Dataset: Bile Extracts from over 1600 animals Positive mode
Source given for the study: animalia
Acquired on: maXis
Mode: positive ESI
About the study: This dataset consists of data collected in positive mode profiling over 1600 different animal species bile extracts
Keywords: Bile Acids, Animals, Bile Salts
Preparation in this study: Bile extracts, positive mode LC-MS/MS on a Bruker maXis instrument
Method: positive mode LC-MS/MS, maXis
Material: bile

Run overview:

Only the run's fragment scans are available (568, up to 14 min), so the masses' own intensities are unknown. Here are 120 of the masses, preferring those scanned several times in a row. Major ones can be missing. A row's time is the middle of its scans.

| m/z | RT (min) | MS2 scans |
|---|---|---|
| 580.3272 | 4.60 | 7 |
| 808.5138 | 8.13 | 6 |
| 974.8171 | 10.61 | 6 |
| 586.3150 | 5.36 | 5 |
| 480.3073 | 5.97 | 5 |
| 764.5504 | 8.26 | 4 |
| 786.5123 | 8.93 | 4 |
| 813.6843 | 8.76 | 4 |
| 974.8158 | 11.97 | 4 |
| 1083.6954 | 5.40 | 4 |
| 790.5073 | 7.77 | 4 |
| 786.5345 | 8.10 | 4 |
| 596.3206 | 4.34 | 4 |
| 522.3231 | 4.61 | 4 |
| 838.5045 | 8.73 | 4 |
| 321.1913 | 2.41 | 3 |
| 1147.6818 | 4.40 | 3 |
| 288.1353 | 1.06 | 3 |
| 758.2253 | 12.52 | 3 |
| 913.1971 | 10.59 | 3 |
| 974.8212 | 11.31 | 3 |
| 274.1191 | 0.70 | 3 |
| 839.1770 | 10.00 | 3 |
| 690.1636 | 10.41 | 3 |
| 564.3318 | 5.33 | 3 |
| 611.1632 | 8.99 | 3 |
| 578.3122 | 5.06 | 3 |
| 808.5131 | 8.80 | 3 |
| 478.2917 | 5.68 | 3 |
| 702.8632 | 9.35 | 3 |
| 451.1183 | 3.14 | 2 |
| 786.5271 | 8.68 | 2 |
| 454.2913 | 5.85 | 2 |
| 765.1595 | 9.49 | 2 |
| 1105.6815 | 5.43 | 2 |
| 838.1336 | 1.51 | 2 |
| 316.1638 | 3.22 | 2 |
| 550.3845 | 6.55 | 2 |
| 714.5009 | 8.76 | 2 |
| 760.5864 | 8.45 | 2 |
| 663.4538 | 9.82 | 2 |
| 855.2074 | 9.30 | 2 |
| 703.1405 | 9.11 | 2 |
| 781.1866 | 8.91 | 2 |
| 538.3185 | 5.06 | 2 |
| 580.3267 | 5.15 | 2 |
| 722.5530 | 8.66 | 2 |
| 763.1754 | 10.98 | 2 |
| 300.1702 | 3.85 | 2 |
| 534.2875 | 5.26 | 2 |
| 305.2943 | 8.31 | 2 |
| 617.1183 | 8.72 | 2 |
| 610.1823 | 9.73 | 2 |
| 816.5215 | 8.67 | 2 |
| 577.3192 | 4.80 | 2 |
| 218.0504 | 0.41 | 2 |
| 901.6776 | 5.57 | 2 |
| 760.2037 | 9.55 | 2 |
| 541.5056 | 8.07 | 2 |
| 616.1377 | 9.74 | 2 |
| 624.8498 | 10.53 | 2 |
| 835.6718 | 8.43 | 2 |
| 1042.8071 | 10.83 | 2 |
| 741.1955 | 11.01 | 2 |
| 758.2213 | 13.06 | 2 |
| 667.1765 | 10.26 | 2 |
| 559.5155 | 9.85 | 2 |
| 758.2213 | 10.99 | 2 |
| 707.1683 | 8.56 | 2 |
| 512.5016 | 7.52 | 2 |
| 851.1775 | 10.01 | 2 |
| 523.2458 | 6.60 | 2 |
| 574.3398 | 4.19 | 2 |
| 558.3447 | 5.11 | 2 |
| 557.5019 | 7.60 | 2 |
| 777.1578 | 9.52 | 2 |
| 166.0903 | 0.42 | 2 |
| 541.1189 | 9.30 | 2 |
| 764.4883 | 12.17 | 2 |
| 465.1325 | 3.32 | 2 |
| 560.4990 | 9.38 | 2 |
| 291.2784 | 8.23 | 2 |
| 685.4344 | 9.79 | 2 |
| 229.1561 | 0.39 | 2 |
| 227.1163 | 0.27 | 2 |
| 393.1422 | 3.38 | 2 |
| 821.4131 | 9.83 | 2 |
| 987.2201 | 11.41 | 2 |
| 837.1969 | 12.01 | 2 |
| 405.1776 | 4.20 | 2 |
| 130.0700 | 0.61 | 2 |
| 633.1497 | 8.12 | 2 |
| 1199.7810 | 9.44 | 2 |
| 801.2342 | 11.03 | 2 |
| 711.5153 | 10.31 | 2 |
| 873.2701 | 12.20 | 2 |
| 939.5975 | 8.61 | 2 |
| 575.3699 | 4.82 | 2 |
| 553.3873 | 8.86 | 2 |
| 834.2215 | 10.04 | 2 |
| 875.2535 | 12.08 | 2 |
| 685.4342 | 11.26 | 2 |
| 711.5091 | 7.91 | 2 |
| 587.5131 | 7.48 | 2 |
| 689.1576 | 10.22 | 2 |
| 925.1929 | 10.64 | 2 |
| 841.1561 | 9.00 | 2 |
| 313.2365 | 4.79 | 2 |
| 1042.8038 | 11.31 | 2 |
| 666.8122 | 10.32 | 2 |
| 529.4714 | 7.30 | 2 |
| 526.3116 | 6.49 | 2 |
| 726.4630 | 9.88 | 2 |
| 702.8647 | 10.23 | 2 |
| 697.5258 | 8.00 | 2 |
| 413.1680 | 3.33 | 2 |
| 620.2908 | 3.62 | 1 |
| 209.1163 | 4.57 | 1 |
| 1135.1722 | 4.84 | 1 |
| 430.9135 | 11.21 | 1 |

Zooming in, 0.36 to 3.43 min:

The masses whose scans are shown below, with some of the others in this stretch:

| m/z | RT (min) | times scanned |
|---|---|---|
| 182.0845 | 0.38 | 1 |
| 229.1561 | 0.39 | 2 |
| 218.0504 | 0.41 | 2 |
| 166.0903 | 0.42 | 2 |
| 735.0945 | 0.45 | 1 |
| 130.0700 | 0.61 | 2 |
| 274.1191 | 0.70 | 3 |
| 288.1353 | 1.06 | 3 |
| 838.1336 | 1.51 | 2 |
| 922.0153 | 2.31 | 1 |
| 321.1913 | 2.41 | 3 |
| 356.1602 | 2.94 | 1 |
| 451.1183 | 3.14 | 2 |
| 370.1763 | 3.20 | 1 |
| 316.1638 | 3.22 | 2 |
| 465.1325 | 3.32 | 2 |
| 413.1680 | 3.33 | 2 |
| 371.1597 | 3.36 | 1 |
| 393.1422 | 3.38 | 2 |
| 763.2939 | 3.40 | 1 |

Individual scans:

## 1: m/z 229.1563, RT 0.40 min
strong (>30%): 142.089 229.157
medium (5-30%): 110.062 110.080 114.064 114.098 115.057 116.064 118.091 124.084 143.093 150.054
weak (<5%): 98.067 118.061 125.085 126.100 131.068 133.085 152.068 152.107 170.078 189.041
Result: The ion is C11H21N2O3+. A better scan would help confirm this. Much of the strong signal is not assigned to this ion.

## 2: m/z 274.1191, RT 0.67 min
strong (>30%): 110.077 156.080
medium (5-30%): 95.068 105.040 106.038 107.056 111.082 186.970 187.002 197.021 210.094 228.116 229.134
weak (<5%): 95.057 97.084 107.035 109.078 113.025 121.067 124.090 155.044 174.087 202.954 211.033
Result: Tentative composition C14H16N3O3+. A better scan would help confirm this.

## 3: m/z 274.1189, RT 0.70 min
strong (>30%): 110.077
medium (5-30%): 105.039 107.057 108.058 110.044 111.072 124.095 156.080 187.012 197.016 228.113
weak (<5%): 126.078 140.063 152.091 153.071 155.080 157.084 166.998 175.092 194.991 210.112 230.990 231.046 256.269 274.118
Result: The ion is C14H16N3O3+. A better scan would help confirm this. Much of the strong signal is not assigned to this ion.

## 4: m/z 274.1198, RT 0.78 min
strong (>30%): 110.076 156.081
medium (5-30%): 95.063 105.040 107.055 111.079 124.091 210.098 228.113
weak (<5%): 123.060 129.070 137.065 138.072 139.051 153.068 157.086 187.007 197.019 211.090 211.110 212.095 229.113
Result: Tentative composition C14H16N3O3+. A better scan would help confirm this. Much of the strong signal is not assigned to this ion.

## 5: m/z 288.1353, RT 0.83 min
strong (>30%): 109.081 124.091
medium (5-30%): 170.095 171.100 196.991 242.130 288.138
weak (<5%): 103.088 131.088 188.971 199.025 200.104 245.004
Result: Tentative composition C15H18N3O3+. A better scan would help confirm this. Much of the strong signal is not assigned to this ion.

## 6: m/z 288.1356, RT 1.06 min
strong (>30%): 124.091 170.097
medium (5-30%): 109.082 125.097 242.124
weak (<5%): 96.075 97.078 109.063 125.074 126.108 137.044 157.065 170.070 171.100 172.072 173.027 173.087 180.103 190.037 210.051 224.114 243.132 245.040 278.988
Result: The ion is C15H18N3O3+. A better scan would help confirm this. Much of the strong signal is not assigned to this ion.

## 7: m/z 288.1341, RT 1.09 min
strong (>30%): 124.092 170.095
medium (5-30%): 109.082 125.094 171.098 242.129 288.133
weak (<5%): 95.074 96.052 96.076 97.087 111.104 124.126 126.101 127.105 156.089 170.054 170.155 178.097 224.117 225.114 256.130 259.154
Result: The ion is C15H18N3O3+. A better scan would help confirm this. Much of the strong signal is not assigned to this ion.

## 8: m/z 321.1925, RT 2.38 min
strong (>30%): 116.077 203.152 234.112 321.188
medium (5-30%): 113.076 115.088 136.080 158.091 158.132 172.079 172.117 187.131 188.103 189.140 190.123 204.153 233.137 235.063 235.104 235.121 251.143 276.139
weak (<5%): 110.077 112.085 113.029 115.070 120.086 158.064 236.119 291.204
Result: C16H25N4O3+; most likely C16H24N4O3 as [M+H]+. No structure assigned. A better scan would help confirm this. Confidence 0.72.
Peak assignments: 158.091 C6H12N3O2+ (loss of C10H13NO); 188.103 C7H14N3O3+ (loss of C9H11N); 189.140 C12H17N2+ (loss of C4H8N2O3); 190.123 C12H16NO+ (loss of C4H9N3O2); 203.152 C13H19N2+ (loss of C3H6N2O3); 234.112 C13H16NO3+ (loss of C3H9N3); 236.119 C15H14N3+; 321.188 C16H25N4O3+ precursor

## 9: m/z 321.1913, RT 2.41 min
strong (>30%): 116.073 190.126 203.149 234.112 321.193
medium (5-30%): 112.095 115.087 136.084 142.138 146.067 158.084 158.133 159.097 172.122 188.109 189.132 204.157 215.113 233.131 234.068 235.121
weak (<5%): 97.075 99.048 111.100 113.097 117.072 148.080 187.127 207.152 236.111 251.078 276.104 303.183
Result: C16H25N4O3+; most likely C16H24N4O3 as [M+H]+. No structure assigned. Confidence 0.77.
Peak assignments: 97.075 C5H9N2+; 113.097 C7H13O+; 115.087 C5H11N2O+; 203.149 C8H19N4O2+ (loss of C8H6O); 215.113 C8H15N4O3+ (loss of C8H10); 234.112 C13H16NO3+ (loss of C3H9N3); 303.183 C16H23N4O2+ (loss of H2O); 321.193 C16H25N4O3+ precursor

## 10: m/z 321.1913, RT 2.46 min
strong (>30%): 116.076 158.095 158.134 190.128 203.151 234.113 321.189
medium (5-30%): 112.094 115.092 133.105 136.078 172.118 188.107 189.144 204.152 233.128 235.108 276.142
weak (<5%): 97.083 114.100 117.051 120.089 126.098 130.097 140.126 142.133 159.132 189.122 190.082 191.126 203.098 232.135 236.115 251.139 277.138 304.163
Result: C16H25N4O3+; most likely C16H24N4O3 as [M+H]+. No structure assigned. A better scan would help confirm this. Confidence 0.72.
Peak assignments: 158.095 C11H12N+ (loss of C5H13N3O3); 188.107 C12H14NO+ (loss of C4H11N3O2); 233.128 C13H17N2O2+ (loss of C3H8N2O); 234.113 C13H16NO3+ (loss of C3H9N3); 235.108 C12H15N2O3+ (loss of C4H10N2); 304.163 C16H22N3O3+ (loss of NH3); 321.189 C16H25N4O3+ precursor

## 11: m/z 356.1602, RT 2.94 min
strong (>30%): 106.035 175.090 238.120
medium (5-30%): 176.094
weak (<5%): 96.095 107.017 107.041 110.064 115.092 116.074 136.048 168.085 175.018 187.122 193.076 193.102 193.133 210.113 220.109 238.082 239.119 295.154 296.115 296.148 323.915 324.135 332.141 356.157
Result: The ion is C19H22N3O4+. A better scan would help confirm this. Much of the strong signal is not assigned to this ion.

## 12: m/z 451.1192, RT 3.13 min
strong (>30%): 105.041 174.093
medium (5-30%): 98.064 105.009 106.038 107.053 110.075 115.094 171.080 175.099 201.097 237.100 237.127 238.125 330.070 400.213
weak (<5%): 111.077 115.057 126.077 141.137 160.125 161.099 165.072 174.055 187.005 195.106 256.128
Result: The ion is C19H24NaO11+. This ion alone may not settle the call. Much of the strong signal is not assigned to this ion.

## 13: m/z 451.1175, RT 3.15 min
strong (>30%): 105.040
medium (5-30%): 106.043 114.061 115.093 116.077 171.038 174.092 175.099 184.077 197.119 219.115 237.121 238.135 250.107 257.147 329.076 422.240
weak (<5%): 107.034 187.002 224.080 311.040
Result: The ion is C19H24NaO11+. This ion alone may not settle the call. Much of the strong signal is not assigned to this ion.

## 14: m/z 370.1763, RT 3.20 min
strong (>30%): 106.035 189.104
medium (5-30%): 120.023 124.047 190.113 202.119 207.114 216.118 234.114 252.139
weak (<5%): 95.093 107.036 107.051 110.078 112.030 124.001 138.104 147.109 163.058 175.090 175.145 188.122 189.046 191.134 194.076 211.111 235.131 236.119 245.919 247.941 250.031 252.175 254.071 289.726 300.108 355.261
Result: Tentative composition C20H24N3O4+. A better scan would help confirm this.

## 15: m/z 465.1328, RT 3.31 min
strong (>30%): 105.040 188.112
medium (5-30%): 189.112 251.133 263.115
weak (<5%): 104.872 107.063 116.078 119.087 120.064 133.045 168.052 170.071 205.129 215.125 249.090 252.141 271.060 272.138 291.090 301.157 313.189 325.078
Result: Tentative composition C21H30KO7S+. This ion alone may not settle the call. Much of the strong signal is not assigned to this ion.

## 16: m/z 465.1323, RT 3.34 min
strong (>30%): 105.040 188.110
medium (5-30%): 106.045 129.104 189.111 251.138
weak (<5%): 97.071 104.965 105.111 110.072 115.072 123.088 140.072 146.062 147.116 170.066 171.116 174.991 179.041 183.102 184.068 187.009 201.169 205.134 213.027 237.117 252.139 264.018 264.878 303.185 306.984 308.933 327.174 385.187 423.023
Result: Tentative composition C21H30KO7S+. This ion alone may not settle the call. Much of the strong signal is not assigned to this ion.

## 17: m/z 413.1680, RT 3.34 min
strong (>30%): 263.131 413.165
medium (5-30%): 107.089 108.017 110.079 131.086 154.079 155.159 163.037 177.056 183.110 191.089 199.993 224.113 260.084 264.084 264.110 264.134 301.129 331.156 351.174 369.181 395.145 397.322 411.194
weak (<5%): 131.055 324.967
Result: Tentative composition C20H26N2NaO6+. This ion alone may not settle the call. Confidence 0.74.
Peak assignments: 131.086 C10H11+; 183.110 C7H16N2NaO2+; 224.113 C8H18NO6+ (loss of C12H8NNa); 331.156 C19H23O5+ (loss of CH3N2NaO); 369.181 C19H26N2NaO4+ (loss of CO2); 413.165 C20H26N2NaO6+ precursor

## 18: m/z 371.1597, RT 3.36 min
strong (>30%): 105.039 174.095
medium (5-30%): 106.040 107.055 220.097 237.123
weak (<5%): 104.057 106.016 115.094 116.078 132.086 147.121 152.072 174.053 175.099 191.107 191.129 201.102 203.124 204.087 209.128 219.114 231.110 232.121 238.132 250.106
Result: Tentative composition C18H24N2NaO5+. This ion alone may not settle the call.

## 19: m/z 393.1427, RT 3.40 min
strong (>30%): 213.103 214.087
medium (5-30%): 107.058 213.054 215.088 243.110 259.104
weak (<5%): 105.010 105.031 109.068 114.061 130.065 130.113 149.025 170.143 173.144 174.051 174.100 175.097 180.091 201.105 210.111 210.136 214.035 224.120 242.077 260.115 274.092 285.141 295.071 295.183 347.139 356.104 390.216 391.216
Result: Candidate ion formulas, none certain: C14H25N4O7S+, score 0.08.

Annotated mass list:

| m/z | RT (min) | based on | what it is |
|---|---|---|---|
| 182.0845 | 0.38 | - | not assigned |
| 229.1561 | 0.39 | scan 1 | probably C11H21N2O3+ (the spectrum may be mixed) |
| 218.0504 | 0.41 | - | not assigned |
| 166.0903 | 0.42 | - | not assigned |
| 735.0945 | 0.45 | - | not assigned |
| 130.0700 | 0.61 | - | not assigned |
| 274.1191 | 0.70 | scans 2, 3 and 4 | tentatively C14H16N3O3+ |
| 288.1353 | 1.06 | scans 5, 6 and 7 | tentatively C15H18N3O3+ (the spectrum may be mixed) |
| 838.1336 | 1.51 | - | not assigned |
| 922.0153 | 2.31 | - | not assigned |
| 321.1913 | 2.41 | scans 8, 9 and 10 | probably C16H24N4O3 [M+H]+ |
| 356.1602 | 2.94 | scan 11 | probably C19H22N3O4+ (the spectrum may be mixed) |
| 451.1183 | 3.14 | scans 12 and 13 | probably C19H24NaO11+ (the spectrum may be mixed) |
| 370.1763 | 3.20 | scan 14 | tentatively C20H24N3O4+ |
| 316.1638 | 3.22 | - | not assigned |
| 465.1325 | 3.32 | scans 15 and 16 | tentatively C21H30KO7S+ (the spectrum may be mixed) |
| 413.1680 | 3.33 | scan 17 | tentatively C20H26N2NaO6+ |
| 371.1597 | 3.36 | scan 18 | tentatively C18H24N2NaO5+ |
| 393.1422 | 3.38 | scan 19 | not assigned |
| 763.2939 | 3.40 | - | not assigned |